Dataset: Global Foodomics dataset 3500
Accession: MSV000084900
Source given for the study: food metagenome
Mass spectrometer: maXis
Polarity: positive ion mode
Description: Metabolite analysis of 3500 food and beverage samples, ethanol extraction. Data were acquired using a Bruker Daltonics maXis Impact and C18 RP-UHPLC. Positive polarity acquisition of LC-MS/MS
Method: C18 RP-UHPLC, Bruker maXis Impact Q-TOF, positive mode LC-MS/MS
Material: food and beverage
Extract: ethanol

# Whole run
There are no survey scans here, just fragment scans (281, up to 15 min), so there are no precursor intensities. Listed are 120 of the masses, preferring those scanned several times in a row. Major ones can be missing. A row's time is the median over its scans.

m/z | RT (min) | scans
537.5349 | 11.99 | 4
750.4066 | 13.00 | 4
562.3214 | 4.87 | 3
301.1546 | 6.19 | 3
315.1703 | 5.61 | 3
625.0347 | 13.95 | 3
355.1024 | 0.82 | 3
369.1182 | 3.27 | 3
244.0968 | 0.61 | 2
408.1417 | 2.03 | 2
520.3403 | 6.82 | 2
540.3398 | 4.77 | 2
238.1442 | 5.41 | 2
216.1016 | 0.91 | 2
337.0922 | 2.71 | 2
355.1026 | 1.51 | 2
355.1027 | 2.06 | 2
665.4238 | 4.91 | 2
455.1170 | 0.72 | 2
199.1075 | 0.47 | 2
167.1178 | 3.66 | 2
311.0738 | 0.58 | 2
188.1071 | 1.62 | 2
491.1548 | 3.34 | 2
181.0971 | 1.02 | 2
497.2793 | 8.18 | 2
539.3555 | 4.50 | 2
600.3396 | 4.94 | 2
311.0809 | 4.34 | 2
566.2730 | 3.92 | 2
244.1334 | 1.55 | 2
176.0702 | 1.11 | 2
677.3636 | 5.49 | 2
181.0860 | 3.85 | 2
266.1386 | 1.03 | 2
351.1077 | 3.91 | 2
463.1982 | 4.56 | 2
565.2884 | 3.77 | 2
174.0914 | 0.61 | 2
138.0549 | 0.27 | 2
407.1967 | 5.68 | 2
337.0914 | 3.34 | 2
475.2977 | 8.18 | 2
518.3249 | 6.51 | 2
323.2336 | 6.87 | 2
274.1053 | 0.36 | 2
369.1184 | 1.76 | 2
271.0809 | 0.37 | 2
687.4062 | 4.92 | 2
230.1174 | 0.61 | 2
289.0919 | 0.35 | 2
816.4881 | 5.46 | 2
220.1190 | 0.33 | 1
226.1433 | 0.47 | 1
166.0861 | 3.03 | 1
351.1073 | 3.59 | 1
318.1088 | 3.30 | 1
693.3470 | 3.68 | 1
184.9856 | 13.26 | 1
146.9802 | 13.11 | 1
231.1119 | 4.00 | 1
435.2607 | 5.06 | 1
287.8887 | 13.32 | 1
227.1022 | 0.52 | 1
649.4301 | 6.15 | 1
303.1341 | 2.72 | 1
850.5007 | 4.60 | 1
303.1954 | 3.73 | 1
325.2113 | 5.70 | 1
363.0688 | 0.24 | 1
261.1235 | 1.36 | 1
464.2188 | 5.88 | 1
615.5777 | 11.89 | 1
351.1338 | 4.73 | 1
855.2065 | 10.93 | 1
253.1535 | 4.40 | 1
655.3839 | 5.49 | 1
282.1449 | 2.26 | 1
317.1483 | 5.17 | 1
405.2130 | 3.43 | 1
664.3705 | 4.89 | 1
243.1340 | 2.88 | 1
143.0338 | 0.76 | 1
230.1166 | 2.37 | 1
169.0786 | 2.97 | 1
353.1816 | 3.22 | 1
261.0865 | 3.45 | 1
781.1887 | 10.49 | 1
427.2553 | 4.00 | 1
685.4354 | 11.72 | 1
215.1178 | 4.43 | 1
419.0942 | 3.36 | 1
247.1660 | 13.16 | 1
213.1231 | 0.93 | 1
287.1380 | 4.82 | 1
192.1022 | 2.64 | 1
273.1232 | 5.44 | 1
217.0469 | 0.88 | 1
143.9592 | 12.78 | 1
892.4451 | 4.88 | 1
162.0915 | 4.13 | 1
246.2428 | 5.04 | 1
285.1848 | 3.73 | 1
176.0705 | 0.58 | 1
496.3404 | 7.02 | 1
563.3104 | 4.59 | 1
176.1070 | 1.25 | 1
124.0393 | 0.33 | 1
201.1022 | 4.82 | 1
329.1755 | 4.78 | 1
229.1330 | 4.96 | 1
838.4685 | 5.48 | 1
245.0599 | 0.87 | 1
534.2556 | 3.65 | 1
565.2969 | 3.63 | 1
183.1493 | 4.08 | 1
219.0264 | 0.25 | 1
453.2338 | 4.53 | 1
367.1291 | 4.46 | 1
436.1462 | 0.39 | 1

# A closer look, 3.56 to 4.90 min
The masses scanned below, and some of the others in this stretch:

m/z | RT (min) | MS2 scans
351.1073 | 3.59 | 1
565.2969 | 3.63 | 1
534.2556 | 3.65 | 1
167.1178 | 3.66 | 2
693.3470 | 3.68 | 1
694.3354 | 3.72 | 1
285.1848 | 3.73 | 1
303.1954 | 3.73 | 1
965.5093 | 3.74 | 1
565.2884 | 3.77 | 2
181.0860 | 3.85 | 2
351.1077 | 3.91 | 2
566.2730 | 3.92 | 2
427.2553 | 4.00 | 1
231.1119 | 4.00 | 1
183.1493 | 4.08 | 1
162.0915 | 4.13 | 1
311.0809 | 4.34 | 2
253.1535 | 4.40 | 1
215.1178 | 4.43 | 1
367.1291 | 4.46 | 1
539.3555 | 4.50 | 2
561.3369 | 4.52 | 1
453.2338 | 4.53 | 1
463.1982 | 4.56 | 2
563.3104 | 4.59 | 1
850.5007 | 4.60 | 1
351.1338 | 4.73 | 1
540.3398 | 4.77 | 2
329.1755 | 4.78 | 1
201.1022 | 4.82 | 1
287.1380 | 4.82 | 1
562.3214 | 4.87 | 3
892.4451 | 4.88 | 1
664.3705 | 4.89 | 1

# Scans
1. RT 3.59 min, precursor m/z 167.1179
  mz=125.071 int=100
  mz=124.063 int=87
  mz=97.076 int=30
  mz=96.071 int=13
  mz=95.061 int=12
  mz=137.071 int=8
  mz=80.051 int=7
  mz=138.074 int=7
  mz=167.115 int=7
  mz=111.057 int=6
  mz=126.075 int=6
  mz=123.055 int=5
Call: C9H15N2O+; most likely C9H14N2O as [M+H]+. No structure assigned. Class: Diazines.
Peak assignments:
- 95.061 = C5H7N2+
- 97.076 = C5H9N2+
- 123.055 = C6H7N2O+
- 124.063 = C6H8N2O+•
- 125.071 = C6H9N2O+
- 137.071 = C7H9N2O+
Possible structures for C9H14N2O [M+H]+ (probability):
- 3-Isobutyl-2-methoxypyrazine, COc1nccnc1CC(C)C 0.42
- 5-methyl-3-(2-methylpropyl)-1H-pyrazin-2-one, Cc1c[nH]c(=O)c(CC(C)C)n1 0.08
- 1-methyl-3-(2-methylpropyl)pyrazin-2-one, CC(C)Cc1nccn(C)c1=O 0.05
- Cc1cnc(CC(C)C)c(=O)[nH]1 (in silico) 0.03
- Cc1ncc(CC(C)C)nc1O (in silico) 0.03
- something else 0.39

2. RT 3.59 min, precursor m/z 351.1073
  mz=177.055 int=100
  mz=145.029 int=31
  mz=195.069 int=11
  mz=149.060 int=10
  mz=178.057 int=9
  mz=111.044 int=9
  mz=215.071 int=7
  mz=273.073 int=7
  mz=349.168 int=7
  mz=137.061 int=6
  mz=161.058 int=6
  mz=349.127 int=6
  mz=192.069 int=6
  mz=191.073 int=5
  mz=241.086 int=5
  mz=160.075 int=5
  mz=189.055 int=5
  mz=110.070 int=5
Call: Composition C17H19O8+; not identified further.
Peak assignments:
- 111.044 = C6H7O2+
- 137.061 = C8H9O2+
- 145.029 = C9H5O2+
- 149.060 = C9H9O2+
- 177.055 = C10H9O3+
- 189.055 = C11H9O3+
- 215.071 = C13H11O3+
- 241.086 = C15H13O3+
Possible structures (probability):
- 3-O-Feruloylquinic acid, COc1cc(C=CC(=O)OC2CC(O)(C(=O)O)CC(O)C2O)ccc1O as [M+H-H2O]+ 0.28
- 3-Feruloyl-1,5-quinolactone, COc1cc(C=CC(=O)OC2CC3(O)CC(OC3=O)C2O)ccc1O as [M+H]+ 0.10
- 4-Feruloyl-1,5-quinolactone, COc1cc(C=CC(=O)OC2C(O)CC3(O)CC2OC3=O)ccc1O as [M+H]+ 0.04
- COc1ccc(C=CC(=O)OC2CC3(O)CC(OC3=O)C2O)cc1O as [M+H]+ 0.03
- something else 0.55

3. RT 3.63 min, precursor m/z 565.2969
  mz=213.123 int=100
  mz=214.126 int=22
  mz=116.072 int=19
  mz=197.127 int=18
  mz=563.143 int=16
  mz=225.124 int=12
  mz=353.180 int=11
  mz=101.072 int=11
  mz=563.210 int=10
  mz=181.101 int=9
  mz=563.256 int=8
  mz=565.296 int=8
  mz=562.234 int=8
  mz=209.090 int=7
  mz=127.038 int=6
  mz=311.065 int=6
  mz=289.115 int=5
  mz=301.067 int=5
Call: C26H41N6O8+; most likely C26H40N6O8 as [M+H]+. No structure assigned.
Peak assignments:
- 101.072 = C4H9N2O+
- 127.038 = C6H7O3+
- 181.101 = C14H13+
- 197.127 = C8H15N5O+•
- 213.123 = C10H17N2O3+
- 225.124 = C11H17N2O3+
- 289.115 = C10H17N4O6+
- 565.296 = precursor
Possible structures for C26H40N6O8 [M+H]+ (probability):
- CCC(C)C(NC(=O)C1CCC(=O)N1)C(=O)NC(CCC(N)=O)C(=O)N1CCCC1C(=O)N1CCCC1C(=O)O (in silico) 0.06
- CC(C)CC(NC(=O)C1CCC(=O)N1)C(=O)NC(CCC(N)=O)C(=O)N1CCCC1C(=O)N1CCCC1C(=O)O (in silico) 0.04
- something else 0.90

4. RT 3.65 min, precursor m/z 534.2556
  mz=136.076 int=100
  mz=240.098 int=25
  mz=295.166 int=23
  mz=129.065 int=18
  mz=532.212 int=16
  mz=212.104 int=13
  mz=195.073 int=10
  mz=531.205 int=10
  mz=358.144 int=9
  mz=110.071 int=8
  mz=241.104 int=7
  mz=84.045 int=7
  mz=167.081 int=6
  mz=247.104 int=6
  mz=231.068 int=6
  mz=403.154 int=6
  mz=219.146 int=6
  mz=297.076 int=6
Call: C25H36N5O8+; most likely C25H35N5O8 as [M+H]+. No structure assigned.
Peak assignments:
- 84.045 = C4H6NO+
- 110.071 = C5H8N3+
- 129.065 = C5H9N2O2+
- 136.076 = C8H10NO+
- 167.081 = C8H11N2O2+
- 195.073 = C4H11N4O5+
- 212.104 = C9H14N3O3+
- 240.098 = C10H14N3O4+
- 247.104 = C8H15N4O5+
- 295.166 = C15H23N2O4+
- 297.076 = C17H13O5+
- 358.144 = C23H20NO3+
Possible structures for C25H35N5O8 [M+H]+ (probability):
- CC(C)CC(NC(=O)C(Cc1ccc(O)cc1)NC(=O)C(CCC(N)=O)NC(=O)C1CCC(=O)N1)C(=O)O (in silico) 0.08
- CCC(C)C(NC(=O)C(Cc1ccc(O)cc1)NC(=O)C(CCC(N)=O)NC(=O)C1CCC(=O)N1)C(=O)O (in silico) 0.04
- something else 0.88

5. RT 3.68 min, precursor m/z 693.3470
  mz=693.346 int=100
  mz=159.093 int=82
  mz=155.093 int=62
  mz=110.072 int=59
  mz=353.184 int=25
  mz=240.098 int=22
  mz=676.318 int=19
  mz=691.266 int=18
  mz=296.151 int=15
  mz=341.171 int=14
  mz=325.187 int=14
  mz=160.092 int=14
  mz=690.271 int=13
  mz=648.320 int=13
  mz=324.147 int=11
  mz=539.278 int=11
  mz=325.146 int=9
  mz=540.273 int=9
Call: C33H45N10O7+; most likely C33H44N10O7 as [M+H]+. No structure assigned.
Peak assignments:
- 110.072 = C5H8N3+
- 155.093 = C6H11N4O+
- 240.098 = C10H14N3O4+
- 296.151 = C16H18N5O+
- 325.187 = C15H25N4O4+
- 341.171 = C16H25N2O6+
- 353.184 = C17H21N8O+
- 539.278 = C31H35N6O3+
- 676.318 = C33H42N9O7+
- 693.346 = precursor

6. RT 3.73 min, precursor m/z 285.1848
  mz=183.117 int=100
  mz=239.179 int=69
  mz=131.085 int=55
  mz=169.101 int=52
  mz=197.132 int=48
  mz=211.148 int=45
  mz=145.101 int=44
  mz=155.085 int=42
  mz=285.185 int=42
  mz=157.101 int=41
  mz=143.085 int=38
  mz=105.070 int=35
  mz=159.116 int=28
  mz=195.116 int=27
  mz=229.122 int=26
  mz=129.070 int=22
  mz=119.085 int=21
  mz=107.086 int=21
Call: Composition C19H25O2+; not identified further.
Peak assignments:
- 105.070 = C8H9+
- 107.086 = C8H11+
- 119.085 = C9H11+
- 129.070 = C10H9+
- 131.085 = C10H11+
- 143.085 = C11H11+
- 145.101 = C11H13+
- 155.085 = C12H11+
- 157.101 = C12H13+
- 159.116 = C12H15+
- 169.101 = C13H13+
- 183.117 = C14H15+
- 195.116 = C15H15+
- 197.132 = C15H17+
- 211.148 = C16H19+
- 229.122 = C15H17O2+
- 239.179 = C18H23+
- 285.185 = precursor

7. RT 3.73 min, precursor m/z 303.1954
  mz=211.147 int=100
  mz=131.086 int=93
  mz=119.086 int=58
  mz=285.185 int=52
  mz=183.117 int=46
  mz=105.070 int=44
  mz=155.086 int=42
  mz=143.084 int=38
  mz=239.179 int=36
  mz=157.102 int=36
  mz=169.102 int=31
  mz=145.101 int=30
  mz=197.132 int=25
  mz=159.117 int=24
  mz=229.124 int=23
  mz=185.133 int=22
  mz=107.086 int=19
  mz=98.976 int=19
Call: Composition C19H27O3+; not identified further.
Peak assignments:
- 105.070 = C8H9+
- 107.086 = C8H11+
- 119.086 = C9H11+
- 131.086 = C10H11+
- 145.101 = C11H13+
- 155.086 = C12H11+
- 157.102 = C12H13+
- 159.117 = C12H15+
- 169.102 = C13H13+
- 183.117 = C14H15+
- 185.133 = C14H17+
- 197.132 = C15H17+
- 239.179 = C18H23+
- 285.185 = C19H25O2+

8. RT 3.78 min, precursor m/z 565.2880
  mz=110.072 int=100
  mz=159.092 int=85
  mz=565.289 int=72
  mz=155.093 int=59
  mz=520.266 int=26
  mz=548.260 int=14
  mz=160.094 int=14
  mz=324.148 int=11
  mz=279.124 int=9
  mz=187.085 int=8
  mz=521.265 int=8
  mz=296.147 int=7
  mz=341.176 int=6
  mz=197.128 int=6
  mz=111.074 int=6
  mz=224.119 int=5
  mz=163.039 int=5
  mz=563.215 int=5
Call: C28H37N8O5+; most likely C28H36N8O5 as [M+H]+. No structure assigned.
Peak assignments:
- 110.072 = C5H8N3+
- 155.093 = C6H11N4O+
- 159.092 = C10H11N2+
- 163.039 = C9H7O3+
- 197.128 = C10H17N2O2+
- 224.119 = C14H14N3+
- 279.124 = C16H15N4O+
- 296.147 = C11H18N7O3+
- 324.148 = C19H20N2O3+•
- 520.266 = C27H34N7O4+
- 565.289 = precursor
Possible structures for C28H36N8O5 [M+H]+ (probability):
- CC(C)CC(NC(=O)C1CCC(=O)N1)C(=O)NC(Cc1c[nH]c2ccccc12)C(=O)NC(Cc1cnc[nH]1)C(N)=O (in silico) 0.12
- CCC(C)C(NC(=O)C1CCC(=O)N1)C(=O)NC(Cc1c[nH]c2ccccc12)C(=O)NC(Cc1cnc[nH]1)C(N)=O (in silico) 0.06
- something else 0.82

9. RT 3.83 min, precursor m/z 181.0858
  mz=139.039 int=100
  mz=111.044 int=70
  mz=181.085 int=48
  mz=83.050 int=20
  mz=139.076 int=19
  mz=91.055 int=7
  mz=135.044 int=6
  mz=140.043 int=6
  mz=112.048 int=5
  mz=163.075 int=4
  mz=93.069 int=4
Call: C10H13O3+; most likely C10H12O3 as [M+H]+. No structure assigned.
Peak assignments:
- 91.055 = C7H7+
- 93.069 = C7H9+
- 111.044 = C6H7O2+
- 135.044 = C8H7O2+
- 139.039 = C7H7O3+
- 139.076 = C8H11O2+
- 163.075 = C10H11O2+
- 181.085 = precursor

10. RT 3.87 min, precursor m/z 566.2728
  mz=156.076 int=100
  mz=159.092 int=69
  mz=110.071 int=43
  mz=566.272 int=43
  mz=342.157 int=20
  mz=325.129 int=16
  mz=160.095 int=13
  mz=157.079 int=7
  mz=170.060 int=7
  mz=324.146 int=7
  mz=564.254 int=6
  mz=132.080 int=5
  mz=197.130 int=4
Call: C28H36N7O6+; most likely C28H35N7O6 as [M+H]+. No structure assigned.
Peak assignments:
- 110.071 = C5H8N3+
- 132.080 = C9H10N+
- 156.076 = C6H10N3O2+
- 159.092 = C10H11N2+
- 170.060 = C11H8NO+
- 324.146 = C17H18N5O2+
- 325.129 = C17H17N4O3+
- 342.157 = C17H20N5O3+
- 566.272 = precursor
Possible structures for C28H35N7O6 [M+H]+ (probability):
- CCC(C)C(NC(=O)C1CCC(=O)N1)C(=O)NC(Cc1c[nH]c2ccccc12)C(=O)NC(Cc1cnc[nH]1)C(=O)O (in silico) 0.16
- CC(C)CC(NC(=O)C1CCC(=O)N1)C(=O)NC(Cc1c[nH]c2ccccc12)C(=O)NC(Cc1cnc[nH]1)C(=O)O (in silico) 0.06
- something else 0.78

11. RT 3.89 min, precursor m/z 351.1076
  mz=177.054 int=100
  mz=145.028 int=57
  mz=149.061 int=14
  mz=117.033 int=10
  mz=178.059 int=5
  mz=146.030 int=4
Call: Composition C17H19O8+; not identified further. Class: Cinnamic acids and derivatives.
Peak assignments:
- 117.033 = C8H5O+
- 145.028 = C9H5O2+
- 177.054 = C10H9O3+

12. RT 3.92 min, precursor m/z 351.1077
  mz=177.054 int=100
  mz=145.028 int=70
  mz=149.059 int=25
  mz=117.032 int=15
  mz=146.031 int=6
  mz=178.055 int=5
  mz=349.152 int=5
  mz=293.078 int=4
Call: Composition C17H19O8+; not identified further. A better scan would help confirm this.
Peak assignments:
- 145.028 = C9H5O2+
- 149.059 = C9H9O2+
- 177.054 = C10H9O3+
Possible structures (probability):
- 3-O-Feruloylquinic acid, COc1cc(C=CC(=O)OC2CC(O)(C(=O)O)CC(O)C2O)ccc1O as [M+H-H2O]+ 0.21
- 3-Feruloyl-1,5-quinolactone, COc1cc(C=CC(=O)OC2CC3(O)CC(OC3=O)C2O)ccc1O as [M+H]+ 0.05
- 4-Feruloyl-1,5-quinolactone, COc1cc(C=CC(=O)OC2C(O)CC3(O)CC2OC3=O)ccc1O as [M+H]+ 0.03
- something else 0.71

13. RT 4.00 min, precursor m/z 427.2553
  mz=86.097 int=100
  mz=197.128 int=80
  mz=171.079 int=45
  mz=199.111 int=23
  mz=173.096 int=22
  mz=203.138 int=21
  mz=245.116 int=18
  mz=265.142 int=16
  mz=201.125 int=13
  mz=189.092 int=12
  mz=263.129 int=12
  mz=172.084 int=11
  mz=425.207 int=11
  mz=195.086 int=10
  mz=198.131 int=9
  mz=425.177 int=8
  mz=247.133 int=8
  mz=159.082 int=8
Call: C20H35N4O6+; most likely C20H34N4O6 as [M+H]+. No structure assigned. A better scan would help confirm this.
Peak assignments:
- 86.097 = C5H12N+
- 171.079 = C10H9N3+•
- 173.096 = C12H13O+
- 195.086 = C7H15O6+
- 197.128 = C10H17N2O2+
- 199.111 = C12H13N3+•
- 203.138 = C9H19N2O3+
- 247.133 = C15H19O3+
- 263.129 = C15H19O4+
- 265.142 = C13H19N3O3+•
Possible structures for C20H34N4O6 [M+H]+ (probability):
- CC(C)CC(NC(=O)C(CC(C)C)NC(=O)C1CCC(=O)N1)C(=O)NC(C)C(=O)O (in silico) 0.06
- CCC(C)C(NC(=O)C1CCC(=O)N1)C(=O)NC(C(=O)NC(C)C(=O)O)C(C)CC (in silico) 0.04
- something else 0.90

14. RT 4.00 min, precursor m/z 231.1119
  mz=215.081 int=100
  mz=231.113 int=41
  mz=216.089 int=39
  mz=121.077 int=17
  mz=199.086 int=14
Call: C13H15N2O2+; most likely C13H14N2O2 as [M+H]+. No structure assigned.
Peak assignments:
- 121.077 = C7H9N2+
- 199.086 = C12H11N2O+
- 215.081 = C12H11N2O2+
- 216.089 = C12H12N2O2+•
- 231.113 = precursor
Possible structures for C13H14N2O2 [M+H]+ (probability):
- 2-methoxy-4-[(E)-2-(5-methyl-1H-pyrazol-3-yl)ethenyl]phenol, COc1cc(C=Cc2cc(C)[nH]n2)ccc1O 0.08
- 3-methoxy-4-[(E)-2-(5-methyl-1H-pyrazol-3-yl)ethenyl]phenol, COc1cc(O)ccc1C=Cc1cc(C)[nH]n1 0.05
- 2-methoxy-5-[2-(5-methyl-1H-pyrazol-3-yl)ethenyl]phenol, COc1ccc(C=Cc2cc(C)[nH]n2)cc1O 0.04
- something else 0.83

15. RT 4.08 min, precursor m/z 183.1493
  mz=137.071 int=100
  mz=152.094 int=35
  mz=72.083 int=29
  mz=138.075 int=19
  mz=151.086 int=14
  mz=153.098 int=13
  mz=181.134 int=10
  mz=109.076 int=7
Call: Low-mass fragments fit 109.076 C6H9N2+.

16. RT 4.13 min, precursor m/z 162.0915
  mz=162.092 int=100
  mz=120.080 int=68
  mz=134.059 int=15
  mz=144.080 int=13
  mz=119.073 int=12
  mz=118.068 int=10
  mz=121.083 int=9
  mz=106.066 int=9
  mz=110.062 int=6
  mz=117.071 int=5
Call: Tentative composition C10H12NO+. Another ion of the same compound would help confirm this.
Peak assignments:
- 106.066 = C7H8N+
- 119.073 = C8H9N+•
- 120.080 = C8H10N+
- 134.059 = C8H8NO+
- 144.080 = C10H10N+
- 162.092 = precursor

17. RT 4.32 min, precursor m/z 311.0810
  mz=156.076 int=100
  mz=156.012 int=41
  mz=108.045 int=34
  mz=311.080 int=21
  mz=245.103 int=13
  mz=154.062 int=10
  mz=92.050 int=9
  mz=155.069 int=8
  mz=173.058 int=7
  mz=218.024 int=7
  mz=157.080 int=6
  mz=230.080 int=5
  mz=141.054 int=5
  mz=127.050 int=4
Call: Likely Sulfadimethoxine, COc1cc(NS(=O)(=O)c2ccc(N)cc2)nc(OC)n1 (C12H14N4O4S, [M+H]+).
Peak assignments:
- 92.050 = C6H6N+ from *c1ccc(N)cc1
- 108.045 = C6H6NO+
- 127.050 = C5H7N2O2+
- 141.054 = C7H9O3+
- 154.062 = C6H8N3O2+ from *Nc1cc(OC)nc(OC)n1
- 156.012 = C6H6NO2S+ from *S(=O)(=O)c1ccc(N)cc1
- 156.076 = C6H10N3O2+ from *Nc1cc(OC)nc(OC)n1
- 218.024 = C6H8N3O4S+ from *S(=O)(=O)Nc1cc(OC)nc(OC)n1
- 245.103 = C12H13N4O2+
- 311.080 = precursor
Possible structures for C12H14N4O4S [M+H]+ (probability):
- Sulfadimethoxine, COc1cc(NS(=O)(=O)c2ccc(N)cc2)nc(OC)n1 0.79
- sulphamoprine, COc1cc(OC)nc(NS(=O)(=O)c2ccc(N)cc2)n1 0.09
- Sulfadoxine, COc1ncnc(NS(=O)(=O)c2ccc(N)cc2)c1OC 0.05
- something else 0.07

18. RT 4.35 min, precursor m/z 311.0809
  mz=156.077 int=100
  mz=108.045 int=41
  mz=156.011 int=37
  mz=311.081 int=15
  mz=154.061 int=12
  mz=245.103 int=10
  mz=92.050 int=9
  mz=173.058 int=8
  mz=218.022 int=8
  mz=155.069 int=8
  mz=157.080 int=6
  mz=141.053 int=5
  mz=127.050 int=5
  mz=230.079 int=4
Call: Likely Sulfadimethoxine, COc1cc(NS(=O)(=O)c2ccc(N)cc2)nc(OC)n1 (C12H14N4O4S, [M+H]+).
Peak assignments:
- 92.050 = C6H6N+ from *c1ccc(N)cc1
- 108.045 = C6H6NO+
- 127.050 = C5H7N2O2+
- 154.061 = C6H8N3O2+ from *Nc1cc(OC)nc(OC)n1
- 156.011 = C6H6NO2S+ from *S(=O)(=O)c1ccc(N)cc1
- 156.077 = C6H10N3O2+ from *Nc1cc(OC)nc(OC)n1
- 218.022 = C6H8N3O4S+ from *S(=O)(=O)Nc1cc(OC)nc(OC)n1
- 245.103 = C12H13N4O2+
- 311.081 = precursor
Possible structures for C12H14N4O4S [M+H]+ (probability):
- Sulfadimethoxine, COc1cc(NS(=O)(=O)c2ccc(N)cc2)nc(OC)n1 0.79
- sulphamoprine, COc1cc(OC)nc(NS(=O)(=O)c2ccc(N)cc2)n1 0.09
- Sulfadoxine, COc1ncnc(NS(=O)(=O)c2ccc(N)cc2)c1OC 0.05
- something else 0.07

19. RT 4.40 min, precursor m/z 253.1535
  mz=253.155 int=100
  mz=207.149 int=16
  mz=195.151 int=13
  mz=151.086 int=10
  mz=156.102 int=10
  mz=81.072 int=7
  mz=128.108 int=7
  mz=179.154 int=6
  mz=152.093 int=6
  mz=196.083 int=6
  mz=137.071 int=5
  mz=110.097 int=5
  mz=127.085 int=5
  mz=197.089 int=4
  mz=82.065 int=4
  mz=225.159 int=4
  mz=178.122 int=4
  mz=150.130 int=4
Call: Losses from the precursor: CO to 225.159, CH2O2 to 207.149, C2H5NO2 to 178.122. Low-mass fragments fit 156.102 C8H14NO2+, 152.093 C6H10N5+, 137.071 C7H9N2O+, 110.097 C7H12N+, 82.065 C5H8N+.

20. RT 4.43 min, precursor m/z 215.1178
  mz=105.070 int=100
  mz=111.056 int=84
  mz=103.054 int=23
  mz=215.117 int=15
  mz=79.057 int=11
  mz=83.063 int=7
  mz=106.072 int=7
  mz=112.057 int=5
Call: C13H15N2O+; most likely C13H14N2O as [M+H]+. No structure assigned.
Peak assignments:
- 103.054 = C8H7+
- 105.070 = C8H9+
- 111.056 = C5H7N2O+
- 215.117 = precursor

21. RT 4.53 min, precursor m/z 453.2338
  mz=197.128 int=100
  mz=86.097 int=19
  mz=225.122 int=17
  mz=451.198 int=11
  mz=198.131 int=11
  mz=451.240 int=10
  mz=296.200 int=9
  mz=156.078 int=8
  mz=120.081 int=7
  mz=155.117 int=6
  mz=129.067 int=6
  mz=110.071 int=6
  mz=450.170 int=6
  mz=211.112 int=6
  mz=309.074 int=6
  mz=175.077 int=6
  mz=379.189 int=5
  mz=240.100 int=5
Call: Low-mass fragments fit 120.081 C8H10N+, 110.071 C5H8N3+.

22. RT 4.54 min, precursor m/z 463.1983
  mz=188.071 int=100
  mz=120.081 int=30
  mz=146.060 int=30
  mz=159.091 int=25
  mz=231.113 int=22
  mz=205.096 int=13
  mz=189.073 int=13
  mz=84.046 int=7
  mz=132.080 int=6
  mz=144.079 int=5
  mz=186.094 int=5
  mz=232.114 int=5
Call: Composition C25H27N4O5+; not identified further.
Peak assignments:
- 120.081 = C8H10N+
- 146.060 = C9H8NO+
- 159.091 = C10H11N2+
- 188.071 = C11H10NO2+
- 231.113 = C13H15N2O2+

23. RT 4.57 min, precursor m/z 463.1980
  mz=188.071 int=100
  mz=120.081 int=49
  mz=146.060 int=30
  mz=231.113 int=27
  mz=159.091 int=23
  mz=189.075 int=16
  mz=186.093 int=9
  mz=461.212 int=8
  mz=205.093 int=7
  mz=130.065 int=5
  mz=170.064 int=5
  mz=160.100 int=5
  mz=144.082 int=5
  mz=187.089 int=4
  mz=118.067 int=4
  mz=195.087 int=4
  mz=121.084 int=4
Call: C25H27N4O5+; most likely C25H26N4O5 as [M+H]+. No structure assigned.
Peak assignments:
- 120.081 = C8H10N+
- 130.065 = C9H8N+
- 146.060 = C9H8NO+
- 159.091 = C10H11N2+
- 188.071 = C11H10NO2+
- 195.087 = C8H11N4O2+
- 205.093 = C6H13N4O4+
- 231.113 = C13H15N2O2+
Possible structures for C25H26N4O5 [M+H]+ (probability):
- O=C1CCC(C(=O)NC(Cc2ccccc2)C(=O)NC(Cc2c[nH]c3ccccc23)C(=O)O)N1 (in silico) 0.18
- O=C(CCC1NC(=O)C(Cc2ccccc2)NC1=O)NC(Cc1c[nH]c2ccccc12)C(=O)O 0.10
- something else 0.72

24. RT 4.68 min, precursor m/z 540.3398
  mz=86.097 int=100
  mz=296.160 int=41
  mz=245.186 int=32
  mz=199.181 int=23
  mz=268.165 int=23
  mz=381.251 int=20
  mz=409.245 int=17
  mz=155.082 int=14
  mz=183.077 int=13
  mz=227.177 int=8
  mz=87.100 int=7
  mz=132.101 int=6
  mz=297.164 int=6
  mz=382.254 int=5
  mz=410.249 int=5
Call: C26H46N5O7+; most likely C26H45N5O7 as [M+H]+. No structure assigned.
Peak assignments:
- 86.097 = C5H12N+
- 155.082 = C7H11N2O2+
- 183.077 = C8H11N2O3+
- 199.181 = C11H23N2O+
- 245.186 = C12H25N2O3+
- 268.165 = C13H22N3O3+
- 296.160 = C14H22N3O4+
- 381.251 = C19H33N4O4+
- 409.245 = C20H33N4O5+

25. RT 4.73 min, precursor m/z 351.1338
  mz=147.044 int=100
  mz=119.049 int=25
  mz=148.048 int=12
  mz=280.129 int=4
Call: [M+H]+ of C20H18N2O4; a weak lead is O=C(C=Cc1ccc(O)cc1)NC(Cc1c[nH]c2ccccc12)C(=O)O or something close to it.
Peak assignments:
- 119.049 = C8H7O+
- 147.044 = C9H7O2+
Possible structures for C20H18N2O4 [M+H]+ (probability):
- O=C(C=Cc1ccc(O)cc1)NC(Cc1c[nH]c2ccccc12)C(=O)O 0.35
- NC(Cc1c[nH]c2ccccc12)C(=O)OC(=O)C=Cc1ccc(O)cc1 0.05
- something else 0.60

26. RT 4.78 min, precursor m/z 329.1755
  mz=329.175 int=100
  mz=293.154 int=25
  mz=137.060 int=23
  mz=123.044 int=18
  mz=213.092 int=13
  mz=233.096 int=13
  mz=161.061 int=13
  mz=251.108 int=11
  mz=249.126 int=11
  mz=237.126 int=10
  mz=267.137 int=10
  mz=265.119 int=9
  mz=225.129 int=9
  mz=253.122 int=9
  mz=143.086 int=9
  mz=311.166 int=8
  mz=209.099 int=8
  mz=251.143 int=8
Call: C20H25O4+; most likely C20H24O4 as [M+H]+. No structure assigned.

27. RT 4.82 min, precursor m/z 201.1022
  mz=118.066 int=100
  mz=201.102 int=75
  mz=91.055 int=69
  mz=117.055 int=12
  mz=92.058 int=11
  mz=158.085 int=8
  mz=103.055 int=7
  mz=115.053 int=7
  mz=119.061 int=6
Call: C12H13N2O+; most likely C12H12N2O as [M+H]+. No structure assigned.
Peak assignments:
- 91.055 = C7H7+
- 103.055 = C8H7+
- 118.066 = C8H8N+
- 119.061 = C7H7N2+
- 201.102 = precursor
Possible structures for C12H12N2O [M+H]+ (probability):
- 4-benzylidene-2-ethyl-1H-imidazol-5-one, CCC1=NC(=Cc2ccccc2)C(=O)N1 0.34
- 2-benzylidene-5-methyliminopyrrolidin-3-one, CN=C1CC(=O)C(=Cc2ccccc2)N1 0.12
- 5-benzylidene-2,3-dimethylimidazol-4-one, CC1=NC(=Cc2ccccc2)C(=O)N1C 0.05
- something else 0.49

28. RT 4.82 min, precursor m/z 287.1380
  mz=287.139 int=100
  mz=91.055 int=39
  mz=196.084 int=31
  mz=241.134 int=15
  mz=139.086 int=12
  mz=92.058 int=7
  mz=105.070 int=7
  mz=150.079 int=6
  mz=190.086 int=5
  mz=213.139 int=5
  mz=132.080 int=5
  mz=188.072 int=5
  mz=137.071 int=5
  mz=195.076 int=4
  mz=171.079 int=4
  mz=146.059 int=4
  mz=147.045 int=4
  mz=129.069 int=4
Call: Low-mass fragments fit 137.071 C7H9N2O+, 105.070 C8H9+.

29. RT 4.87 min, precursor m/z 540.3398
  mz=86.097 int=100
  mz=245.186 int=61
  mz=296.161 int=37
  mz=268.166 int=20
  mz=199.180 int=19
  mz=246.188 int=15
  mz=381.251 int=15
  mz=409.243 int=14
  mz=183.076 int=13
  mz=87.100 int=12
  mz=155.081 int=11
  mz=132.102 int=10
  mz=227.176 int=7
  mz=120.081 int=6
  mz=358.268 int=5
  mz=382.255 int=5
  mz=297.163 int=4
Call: C26H46N5O7+; most likely C26H45N5O7 as [M+H]+. No structure assigned.
Peak assignments:
- 86.097 = C5H12N+
- 120.081 = C8H10N+
- 132.102 = C6H14NO2+
- 155.081 = C7H11N2O2+
- 199.180 = C11H23N2O+
- 227.176 = C12H23N2O2+
- 245.186 = C12H25N2O3+
- 268.166 = C13H22N3O3+
- 296.161 = C14H22N3O4+
- 409.243 = C20H33N4O5+

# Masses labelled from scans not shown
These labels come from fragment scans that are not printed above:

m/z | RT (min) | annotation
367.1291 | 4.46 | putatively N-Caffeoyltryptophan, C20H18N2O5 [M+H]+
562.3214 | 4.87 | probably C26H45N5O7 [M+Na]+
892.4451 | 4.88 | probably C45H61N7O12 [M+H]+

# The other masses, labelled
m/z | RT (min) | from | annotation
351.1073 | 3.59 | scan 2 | C17H19O8+
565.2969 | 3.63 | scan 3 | probably C26H40N6O8 [M+H]+
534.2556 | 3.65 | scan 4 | probably C25H35N5O8 [M+H]+
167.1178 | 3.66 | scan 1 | probably C9H14N2O [M+H]+
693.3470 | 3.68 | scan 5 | probably C33H44N10O7 [M+H]+
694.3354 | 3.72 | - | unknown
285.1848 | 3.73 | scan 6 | C19H25O2+
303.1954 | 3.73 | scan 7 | C19H27O3+
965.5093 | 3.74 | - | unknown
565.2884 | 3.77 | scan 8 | probably C28H36N8O5 [M+H]+
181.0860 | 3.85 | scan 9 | probably C10H12O3 [M+H]+
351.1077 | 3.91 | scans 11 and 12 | C17H19O8+
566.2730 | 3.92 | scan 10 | probably C28H35N7O6 [M+H]+
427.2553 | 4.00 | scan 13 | probably C20H34N4O6 [M+H]+
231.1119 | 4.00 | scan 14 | probably C13H14N2O2 [M+H]+
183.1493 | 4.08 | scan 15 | unknown
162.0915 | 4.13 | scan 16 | tentatively C10H12NO+
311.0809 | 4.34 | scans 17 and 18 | likely Sulfadimethoxine, C12H14N4O4S [M+H]+, often an added standard
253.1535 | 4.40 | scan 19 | unknown
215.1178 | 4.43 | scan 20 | probably C13H14N2O [M+H]+
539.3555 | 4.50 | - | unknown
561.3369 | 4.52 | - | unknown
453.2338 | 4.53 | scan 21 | unknown
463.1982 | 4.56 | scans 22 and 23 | probably C25H26N4O5 [M+H]+
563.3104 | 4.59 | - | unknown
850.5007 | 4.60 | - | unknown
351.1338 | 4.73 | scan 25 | tentatively O=C(C=Cc1ccc(O)cc1)NC(Cc1c[nH]c2ccccc12)C(=O)O or an isomer, C20H18N2O4 [M+H]+
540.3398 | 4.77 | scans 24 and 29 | probably C26H45N5O7 [M+H]+
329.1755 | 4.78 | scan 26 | probably C20H24O4 [M+H]+
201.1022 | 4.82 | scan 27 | probably C12H12N2O [M+H]+
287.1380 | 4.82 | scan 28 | unknown
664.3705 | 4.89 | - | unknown